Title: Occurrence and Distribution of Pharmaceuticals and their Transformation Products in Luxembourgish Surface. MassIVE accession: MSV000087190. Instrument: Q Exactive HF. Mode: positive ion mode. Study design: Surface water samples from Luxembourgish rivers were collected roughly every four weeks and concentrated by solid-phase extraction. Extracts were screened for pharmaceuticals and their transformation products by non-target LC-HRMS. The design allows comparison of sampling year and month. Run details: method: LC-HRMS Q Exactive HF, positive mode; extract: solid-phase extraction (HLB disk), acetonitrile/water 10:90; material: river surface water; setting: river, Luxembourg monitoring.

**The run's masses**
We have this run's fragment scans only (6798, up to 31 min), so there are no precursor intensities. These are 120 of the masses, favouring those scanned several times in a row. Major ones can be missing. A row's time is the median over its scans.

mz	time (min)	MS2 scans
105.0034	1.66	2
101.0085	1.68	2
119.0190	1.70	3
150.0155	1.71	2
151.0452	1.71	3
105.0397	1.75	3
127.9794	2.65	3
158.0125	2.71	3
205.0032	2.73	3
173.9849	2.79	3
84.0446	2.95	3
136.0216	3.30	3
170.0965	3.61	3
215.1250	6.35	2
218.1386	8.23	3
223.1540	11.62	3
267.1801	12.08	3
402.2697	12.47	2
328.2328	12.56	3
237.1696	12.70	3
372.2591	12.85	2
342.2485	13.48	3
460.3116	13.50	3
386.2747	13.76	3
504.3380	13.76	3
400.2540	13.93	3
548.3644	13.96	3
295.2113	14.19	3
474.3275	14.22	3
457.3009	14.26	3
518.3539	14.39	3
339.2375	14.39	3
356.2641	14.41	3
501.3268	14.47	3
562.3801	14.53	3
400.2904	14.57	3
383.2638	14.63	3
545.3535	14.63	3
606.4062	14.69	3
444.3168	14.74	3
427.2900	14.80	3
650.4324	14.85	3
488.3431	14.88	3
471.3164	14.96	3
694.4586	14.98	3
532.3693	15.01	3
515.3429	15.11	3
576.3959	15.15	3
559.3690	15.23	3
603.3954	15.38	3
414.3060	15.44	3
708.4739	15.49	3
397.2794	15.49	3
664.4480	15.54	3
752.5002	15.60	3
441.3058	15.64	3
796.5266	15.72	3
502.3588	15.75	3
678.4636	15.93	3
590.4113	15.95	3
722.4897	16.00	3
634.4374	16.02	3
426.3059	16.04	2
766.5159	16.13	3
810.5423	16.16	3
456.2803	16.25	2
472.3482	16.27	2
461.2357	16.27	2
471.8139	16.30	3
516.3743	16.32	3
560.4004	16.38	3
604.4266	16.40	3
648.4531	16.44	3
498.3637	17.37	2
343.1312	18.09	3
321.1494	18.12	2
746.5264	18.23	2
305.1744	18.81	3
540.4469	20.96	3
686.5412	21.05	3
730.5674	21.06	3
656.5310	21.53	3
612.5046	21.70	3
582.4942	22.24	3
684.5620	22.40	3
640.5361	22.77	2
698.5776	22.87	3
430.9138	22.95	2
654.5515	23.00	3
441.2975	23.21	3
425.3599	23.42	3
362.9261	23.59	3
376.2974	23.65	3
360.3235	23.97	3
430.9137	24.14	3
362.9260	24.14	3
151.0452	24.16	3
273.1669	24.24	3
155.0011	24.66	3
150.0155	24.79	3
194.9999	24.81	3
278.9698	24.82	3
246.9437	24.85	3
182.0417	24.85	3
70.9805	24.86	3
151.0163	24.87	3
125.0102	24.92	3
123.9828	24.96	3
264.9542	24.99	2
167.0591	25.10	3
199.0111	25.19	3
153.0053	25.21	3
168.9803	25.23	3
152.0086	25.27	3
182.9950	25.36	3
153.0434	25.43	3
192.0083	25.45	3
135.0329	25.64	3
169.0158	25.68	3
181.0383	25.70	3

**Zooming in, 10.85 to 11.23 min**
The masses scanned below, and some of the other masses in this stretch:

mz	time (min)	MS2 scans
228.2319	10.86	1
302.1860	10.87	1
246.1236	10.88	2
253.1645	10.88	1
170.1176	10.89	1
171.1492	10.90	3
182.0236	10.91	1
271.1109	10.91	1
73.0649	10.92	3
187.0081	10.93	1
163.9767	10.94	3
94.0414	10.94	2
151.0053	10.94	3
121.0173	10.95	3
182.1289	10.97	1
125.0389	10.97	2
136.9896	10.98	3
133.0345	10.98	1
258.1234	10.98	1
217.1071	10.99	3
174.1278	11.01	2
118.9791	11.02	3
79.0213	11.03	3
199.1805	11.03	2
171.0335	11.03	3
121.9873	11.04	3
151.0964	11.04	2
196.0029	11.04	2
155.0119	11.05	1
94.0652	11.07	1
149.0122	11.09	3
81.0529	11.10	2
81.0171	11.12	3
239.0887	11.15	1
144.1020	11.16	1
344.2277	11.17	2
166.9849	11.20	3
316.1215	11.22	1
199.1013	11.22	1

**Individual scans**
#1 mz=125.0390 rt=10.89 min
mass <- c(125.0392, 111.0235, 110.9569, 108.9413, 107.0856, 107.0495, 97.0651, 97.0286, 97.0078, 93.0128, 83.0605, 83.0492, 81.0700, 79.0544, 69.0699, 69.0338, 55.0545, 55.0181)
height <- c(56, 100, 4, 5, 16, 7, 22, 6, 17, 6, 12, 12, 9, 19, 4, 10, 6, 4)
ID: Losses from the precursor: C2H4 to 97.0078.

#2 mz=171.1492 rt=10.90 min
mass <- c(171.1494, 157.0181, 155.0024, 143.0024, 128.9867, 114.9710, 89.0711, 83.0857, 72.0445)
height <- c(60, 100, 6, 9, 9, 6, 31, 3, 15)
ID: Tentative composition C9H19N2O+.

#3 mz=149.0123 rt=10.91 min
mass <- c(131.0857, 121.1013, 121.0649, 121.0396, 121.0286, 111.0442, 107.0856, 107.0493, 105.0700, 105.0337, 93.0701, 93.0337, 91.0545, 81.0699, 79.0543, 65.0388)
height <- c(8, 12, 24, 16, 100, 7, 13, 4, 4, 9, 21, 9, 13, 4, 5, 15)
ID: Unknown.

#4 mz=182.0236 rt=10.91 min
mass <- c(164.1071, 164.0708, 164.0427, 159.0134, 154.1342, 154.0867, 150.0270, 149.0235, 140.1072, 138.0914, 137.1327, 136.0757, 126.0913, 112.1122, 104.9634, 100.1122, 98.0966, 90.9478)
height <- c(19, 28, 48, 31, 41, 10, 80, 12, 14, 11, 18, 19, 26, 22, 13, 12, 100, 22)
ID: Reads as iron adduct ion (FeC4H14O4+). A better scan would help confirm this. (p = 0.88)

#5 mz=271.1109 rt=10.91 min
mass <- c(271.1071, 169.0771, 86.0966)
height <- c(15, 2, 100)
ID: Tentative composition C12H19N2O3S+. (p = 0.52).
Structure candidates for C12H18N2O3S [M+H]+, most likely first:
20% CCCNC(C)C(=O)Nc1c(C)csc1C(=O)O
80% other
Peaks:
86.0966 C5H12N+

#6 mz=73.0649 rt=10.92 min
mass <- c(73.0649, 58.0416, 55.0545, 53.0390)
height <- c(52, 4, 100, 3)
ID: Likely formula C4H8O ([M+H]+, ion C4H9O+). (p = 0.95).
Structure candidates for C4H8O [M+H]+, most likely first:
47% Butanone, CCC(C)=O
11% 2-methylpropanal, CC(C)C=O
42% other
Peaks:
55.0545 C4H7+ (H2O lost)
73.0649 precursor

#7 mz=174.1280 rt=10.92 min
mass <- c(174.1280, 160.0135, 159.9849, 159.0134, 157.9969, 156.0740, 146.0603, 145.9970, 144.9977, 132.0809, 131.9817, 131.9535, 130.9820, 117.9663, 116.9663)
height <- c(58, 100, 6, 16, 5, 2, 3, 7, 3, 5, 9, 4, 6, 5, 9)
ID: Tentative composition C12H16N+. This spectrum alone may not be enough to confirm it. Much of the strong signal is not assigned to this ion.

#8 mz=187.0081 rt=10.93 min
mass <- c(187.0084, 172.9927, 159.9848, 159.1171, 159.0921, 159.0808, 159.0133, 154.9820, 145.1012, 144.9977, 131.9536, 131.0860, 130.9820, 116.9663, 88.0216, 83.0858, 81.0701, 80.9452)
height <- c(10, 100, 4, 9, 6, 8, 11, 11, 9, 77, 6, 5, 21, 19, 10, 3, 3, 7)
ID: Losses from the precursor: CO to 159.0133, CH4O to 154.9820, C2H2O to 144.9977.

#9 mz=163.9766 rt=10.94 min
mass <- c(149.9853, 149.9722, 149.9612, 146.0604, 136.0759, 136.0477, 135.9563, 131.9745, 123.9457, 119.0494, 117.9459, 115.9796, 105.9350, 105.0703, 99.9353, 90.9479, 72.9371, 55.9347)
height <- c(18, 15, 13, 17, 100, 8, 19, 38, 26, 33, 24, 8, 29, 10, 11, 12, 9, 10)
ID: Likely inorganic or metal-containing ion. (p = 0.80)

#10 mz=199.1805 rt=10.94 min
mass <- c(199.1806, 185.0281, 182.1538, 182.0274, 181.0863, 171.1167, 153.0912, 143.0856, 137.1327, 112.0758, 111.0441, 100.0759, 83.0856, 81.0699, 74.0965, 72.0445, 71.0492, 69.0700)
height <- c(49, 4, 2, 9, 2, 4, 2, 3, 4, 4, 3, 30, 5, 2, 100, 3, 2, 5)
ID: Tentatively 3-cyclohexyl-1,1-diethylurea, CCN(CC)C(=O)NC1CCCCC1 or a related isomer (C11H22N2O, [M+H]+). (p = 0.50).
Structure candidates for C11H22N2O [M+H]+, most likely first:
27% 3-cyclohexyl-1,1-diethylurea, CCN(CC)C(=O)NC1CCCCC1
73% other
Peaks:
69.0700 C5H9+
74.0965 C4H12N+
83.0856 C6H11+
100.0759 C5H10NO+ (C6H13N lost)
137.1327 C10H17+ (CH6N2O lost)
199.1806 precursor

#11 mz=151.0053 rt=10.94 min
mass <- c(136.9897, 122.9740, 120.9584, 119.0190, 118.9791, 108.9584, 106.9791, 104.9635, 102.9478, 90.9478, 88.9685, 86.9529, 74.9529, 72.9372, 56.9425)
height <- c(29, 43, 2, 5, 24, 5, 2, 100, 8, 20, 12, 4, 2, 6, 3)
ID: Likely inorganic or metal-containing ion. (p = 0.80)

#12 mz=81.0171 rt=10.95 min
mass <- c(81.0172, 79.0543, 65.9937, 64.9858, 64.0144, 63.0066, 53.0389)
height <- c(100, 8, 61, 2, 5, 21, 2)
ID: Losses from the precursor: H2O to 63.0066.

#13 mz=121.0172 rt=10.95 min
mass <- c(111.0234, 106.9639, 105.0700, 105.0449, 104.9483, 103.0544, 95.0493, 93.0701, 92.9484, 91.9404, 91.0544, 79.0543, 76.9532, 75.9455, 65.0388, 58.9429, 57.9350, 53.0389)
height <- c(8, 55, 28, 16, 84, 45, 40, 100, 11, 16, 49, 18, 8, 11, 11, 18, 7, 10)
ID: No annotation.

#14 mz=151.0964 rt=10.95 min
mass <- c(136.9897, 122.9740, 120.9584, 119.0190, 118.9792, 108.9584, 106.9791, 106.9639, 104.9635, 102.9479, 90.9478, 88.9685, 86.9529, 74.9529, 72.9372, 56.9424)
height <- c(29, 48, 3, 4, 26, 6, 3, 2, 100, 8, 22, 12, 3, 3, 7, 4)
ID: Likely formula C6H14O4 ([M+H]+, ion C6H15O4+). Much of the strong signal is not assigned to this ion.

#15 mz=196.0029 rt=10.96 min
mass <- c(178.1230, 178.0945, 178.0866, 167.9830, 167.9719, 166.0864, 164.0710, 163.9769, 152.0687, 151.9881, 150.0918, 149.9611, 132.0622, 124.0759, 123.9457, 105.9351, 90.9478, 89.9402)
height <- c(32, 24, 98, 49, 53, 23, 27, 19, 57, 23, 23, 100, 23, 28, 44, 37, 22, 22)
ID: Reads as iron adduct ion (FeC4H12O5+). A better scan would help confirm this. (p = 0.95)

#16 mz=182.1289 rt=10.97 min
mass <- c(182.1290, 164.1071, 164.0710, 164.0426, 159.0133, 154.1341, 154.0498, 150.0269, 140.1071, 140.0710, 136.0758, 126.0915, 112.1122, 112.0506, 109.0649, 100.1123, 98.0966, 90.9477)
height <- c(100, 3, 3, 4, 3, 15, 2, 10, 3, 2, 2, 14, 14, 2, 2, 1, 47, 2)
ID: Likely formula C9H15N3O ([M+H]+, ion C9H16N3O+). (p = 0.87).
Structure candidates for C9H15N3O [M+H]+, most likely first:
12% 2-amino-1-methyl-1,3-diazaspiro[4.5]dec-2-en-4-one, CN1C(N)=NC(=O)C12CCCCC2
8% 9-methyl-2-methylimino-1,3-diazaspiro[4.4]nonan-4-one, CN=C1NC(=O)C2(CCCC2C)N1
3% CN1C(=O)C2(CCCCC2)N=C1N (in silico)
77% other
Peaks:
98.0966 C6H12N+ (C3H4N2O lost)
112.0506 C4H6N3O+ (C5H10 lost)
112.1122 C7H14N+ (C2H2N2O lost)
126.0915 C7H12NO+ (C2H4N2 lost)
136.0758 C8H10NO+ (CH6N2 lost)
140.1071 C8H14NO+ (CH2N2 lost)
154.1341 C8H16N3+ (CO lost)
182.1290 precursor

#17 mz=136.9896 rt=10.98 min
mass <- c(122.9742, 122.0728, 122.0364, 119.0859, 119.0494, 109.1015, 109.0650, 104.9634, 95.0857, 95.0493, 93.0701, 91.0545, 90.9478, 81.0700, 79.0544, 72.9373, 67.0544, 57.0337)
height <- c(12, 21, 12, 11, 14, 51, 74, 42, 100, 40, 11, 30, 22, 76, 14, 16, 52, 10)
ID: Reads as iron adduct ion (FeC2H9O3+). A better scan would help confirm this. (p = 0.95)

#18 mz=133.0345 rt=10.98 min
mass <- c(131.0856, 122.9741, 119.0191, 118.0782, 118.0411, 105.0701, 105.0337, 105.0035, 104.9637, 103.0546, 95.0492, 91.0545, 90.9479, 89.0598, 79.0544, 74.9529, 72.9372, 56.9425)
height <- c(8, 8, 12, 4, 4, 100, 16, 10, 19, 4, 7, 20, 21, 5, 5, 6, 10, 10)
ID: Losses from the precursor: C2H4 to 105.0035.

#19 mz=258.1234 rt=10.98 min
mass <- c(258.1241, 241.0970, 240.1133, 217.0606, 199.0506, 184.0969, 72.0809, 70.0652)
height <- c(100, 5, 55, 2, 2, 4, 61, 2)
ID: Likely formula C14H15N3O2 ([M+H]+, ion C14H16N3O2+). (p = 0.93).
Peaks:
70.0652 C4H8N+
72.0809 C4H10N+
240.1133 C14H14N3O+ (H2O lost)
241.0970 C14H13N2O2+ (NH3 lost)
258.1241 precursor

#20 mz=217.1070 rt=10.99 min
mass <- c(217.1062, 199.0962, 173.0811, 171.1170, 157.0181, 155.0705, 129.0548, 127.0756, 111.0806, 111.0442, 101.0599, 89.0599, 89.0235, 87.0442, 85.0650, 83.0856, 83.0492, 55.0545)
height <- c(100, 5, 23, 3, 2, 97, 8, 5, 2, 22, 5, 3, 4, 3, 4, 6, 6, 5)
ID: Tentatively Lactone G (AA-DEG), O=C1CCCCC(=O)OCCOCCO1 or a related isomer (C10H16O5, [M+H]+). (p = 0.61).
Structure candidates for C10H16O5 [M+H]+, most likely first:
46% Lactone G (AA-DEG), O=C1CCCCC(=O)OCCOCCO1
54% other
Peaks:
55.0545 C4H7+
83.0492 C5H7O+
83.0856 C6H11+
85.0650 C5H9O+
101.0599 C5H9O2+
111.0442 C6H7O2+
127.0756 C7H11O2+ (C3H6O3 lost)
129.0548 C6H9O3+ (C4H8O2 lost)
155.0705 C8H11O3+ (C2H6O2 lost)
173.0811 C8H13O4+ (C2H4O lost)
199.0962 C10H15O4+ (H2O lost)
217.1062 precursor

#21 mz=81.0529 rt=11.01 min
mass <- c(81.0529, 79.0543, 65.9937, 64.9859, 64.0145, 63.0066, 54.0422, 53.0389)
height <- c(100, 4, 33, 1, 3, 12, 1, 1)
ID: Tentative composition C5H6N+. The selected precursor is its M+1 isotope peak.

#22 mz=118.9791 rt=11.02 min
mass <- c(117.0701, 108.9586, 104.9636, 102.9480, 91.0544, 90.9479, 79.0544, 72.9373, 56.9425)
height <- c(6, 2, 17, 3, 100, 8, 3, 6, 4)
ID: No annotation.

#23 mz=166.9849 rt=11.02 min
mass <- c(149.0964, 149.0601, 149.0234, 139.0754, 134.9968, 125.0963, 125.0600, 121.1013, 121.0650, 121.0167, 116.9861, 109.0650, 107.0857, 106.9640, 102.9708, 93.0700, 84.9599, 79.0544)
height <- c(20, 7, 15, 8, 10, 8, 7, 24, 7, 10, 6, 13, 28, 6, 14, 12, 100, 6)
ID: Not annotated.

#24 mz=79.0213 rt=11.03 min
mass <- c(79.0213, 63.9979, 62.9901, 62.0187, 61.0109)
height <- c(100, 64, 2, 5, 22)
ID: Dimethyl sulfoxide, C[S+](C)[O-]; C2H6OS, [M+H]+. No standard was run. (p = 0.90).
Structure candidates for C2H6OS [M+H]+, most likely first:
90% Dimethyl sulfoxide, C[S+](C)[O-]
10% other
Peaks:
61.0109 C2H5S+ (H2O lost)
79.0213 precursor

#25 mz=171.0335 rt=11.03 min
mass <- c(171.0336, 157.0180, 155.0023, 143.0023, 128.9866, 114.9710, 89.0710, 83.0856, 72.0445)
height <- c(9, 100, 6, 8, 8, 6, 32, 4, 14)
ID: Reads as calcium adduct ion (CaC7H10NNa+). (p = 0.72)

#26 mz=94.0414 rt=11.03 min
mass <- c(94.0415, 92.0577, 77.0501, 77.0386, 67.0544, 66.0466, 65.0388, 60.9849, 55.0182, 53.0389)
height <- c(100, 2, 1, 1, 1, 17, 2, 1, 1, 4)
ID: Losses from the precursor: CO to 66.0466. Small ions: 65.0388 C5H5+, 53.0389 C4H5+.

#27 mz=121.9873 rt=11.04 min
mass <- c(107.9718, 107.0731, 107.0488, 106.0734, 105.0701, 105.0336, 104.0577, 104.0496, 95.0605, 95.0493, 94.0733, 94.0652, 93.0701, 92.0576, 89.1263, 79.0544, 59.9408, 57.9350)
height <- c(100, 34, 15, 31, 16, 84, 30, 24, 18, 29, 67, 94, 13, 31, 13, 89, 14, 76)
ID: No confident match or formula.

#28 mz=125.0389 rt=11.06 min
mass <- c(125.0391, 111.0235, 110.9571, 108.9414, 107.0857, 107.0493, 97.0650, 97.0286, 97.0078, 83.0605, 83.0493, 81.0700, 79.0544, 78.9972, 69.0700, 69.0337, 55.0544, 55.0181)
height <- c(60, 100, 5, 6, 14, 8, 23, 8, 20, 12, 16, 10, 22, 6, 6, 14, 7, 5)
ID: Losses from the precursor: C2H4 to 97.0078.

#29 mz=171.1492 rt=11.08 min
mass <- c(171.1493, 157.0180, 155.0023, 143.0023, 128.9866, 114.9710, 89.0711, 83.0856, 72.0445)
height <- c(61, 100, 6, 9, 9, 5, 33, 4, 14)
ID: Tentative composition C9H19N2O+.

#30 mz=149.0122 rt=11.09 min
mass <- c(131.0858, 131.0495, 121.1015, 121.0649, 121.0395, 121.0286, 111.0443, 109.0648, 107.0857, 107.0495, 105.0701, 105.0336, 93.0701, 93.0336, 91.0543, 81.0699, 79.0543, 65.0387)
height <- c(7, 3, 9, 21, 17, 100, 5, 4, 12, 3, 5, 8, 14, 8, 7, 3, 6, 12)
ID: No confident match or formula.

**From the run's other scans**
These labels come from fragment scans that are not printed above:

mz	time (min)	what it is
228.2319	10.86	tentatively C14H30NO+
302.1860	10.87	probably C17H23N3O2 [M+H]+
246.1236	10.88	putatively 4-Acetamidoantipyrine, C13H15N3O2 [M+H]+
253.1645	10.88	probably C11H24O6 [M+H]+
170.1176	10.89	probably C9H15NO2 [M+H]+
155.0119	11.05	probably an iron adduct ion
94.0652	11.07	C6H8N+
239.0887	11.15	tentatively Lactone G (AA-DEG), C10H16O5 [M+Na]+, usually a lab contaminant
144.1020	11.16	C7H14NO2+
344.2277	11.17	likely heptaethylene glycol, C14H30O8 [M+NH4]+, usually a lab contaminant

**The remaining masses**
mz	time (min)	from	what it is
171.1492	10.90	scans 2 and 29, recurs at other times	tentatively C9H19N2O+ (perhaps background, or a peak's tail)
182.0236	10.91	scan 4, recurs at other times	probably an iron adduct ion (perhaps background, or a peak's tail)
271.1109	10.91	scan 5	tentatively C12H19N2O3S+
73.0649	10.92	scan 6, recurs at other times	probably C4H8O [M+H]+ (perhaps background, or a peak's tail)
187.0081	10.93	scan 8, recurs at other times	unknown (perhaps background, or a peak's tail)
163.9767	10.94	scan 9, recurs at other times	probably an inorganic or metal-containing ion (perhaps background, or a peak's tail)
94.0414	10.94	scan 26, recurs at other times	unknown (perhaps background, or a peak's tail)
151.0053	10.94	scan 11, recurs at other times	probably an inorganic or metal-containing ion (perhaps background, or a peak's tail)
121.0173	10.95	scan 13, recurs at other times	unknown (perhaps background, or a peak's tail)
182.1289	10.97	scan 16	probably C9H15N3O [M+H]+
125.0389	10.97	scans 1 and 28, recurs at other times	unknown (perhaps background, or a peak's tail)
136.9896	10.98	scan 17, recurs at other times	probably an iron adduct ion (perhaps background, or a peak's tail)
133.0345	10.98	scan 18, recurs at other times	unknown (perhaps background, or a peak's tail)
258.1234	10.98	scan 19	probably C14H15N3O2 [M+H]+
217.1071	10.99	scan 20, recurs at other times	tentatively Lactone G (AA-DEG) or an isomer, C10H16O5 [M+H]+, usually a lab contaminant (perhaps background, or a peak's tail)
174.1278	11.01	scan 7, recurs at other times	tentatively C12H16N+ (the spectrum may be mixed) (perhaps background, or a peak's tail)
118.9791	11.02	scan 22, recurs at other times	unknown (perhaps background, or a peak's tail)
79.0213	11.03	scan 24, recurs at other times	Dimethyl sulfoxide, C2H6OS [M+H]+, usually a lab contaminant (perhaps background, or a peak's tail)
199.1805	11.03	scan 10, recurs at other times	tentatively 3-cyclohexyl-1,1-diethylurea or an isomer, C11H22N2O [M+H]+ (perhaps background, or a peak's tail)
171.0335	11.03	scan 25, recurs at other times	probably a calcium adduct ion (perhaps background, or a peak's tail)
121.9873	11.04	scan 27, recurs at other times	unknown (perhaps background, or a peak's tail)
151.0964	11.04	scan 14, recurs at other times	probably C6H14O4 [M+H]+ (the spectrum may be mixed) (perhaps background, or a peak's tail)
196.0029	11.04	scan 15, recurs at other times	probably an iron adduct ion (perhaps background, or a peak's tail)
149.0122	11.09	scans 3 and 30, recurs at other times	unknown (perhaps background, or a peak's tail)
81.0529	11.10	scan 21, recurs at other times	perhaps an isotope peak of C5H6N+ (perhaps background, or a peak's tail)
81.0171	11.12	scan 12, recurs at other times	unknown (perhaps background, or a peak's tail)
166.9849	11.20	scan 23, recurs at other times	unknown (perhaps background, or a peak's tail)
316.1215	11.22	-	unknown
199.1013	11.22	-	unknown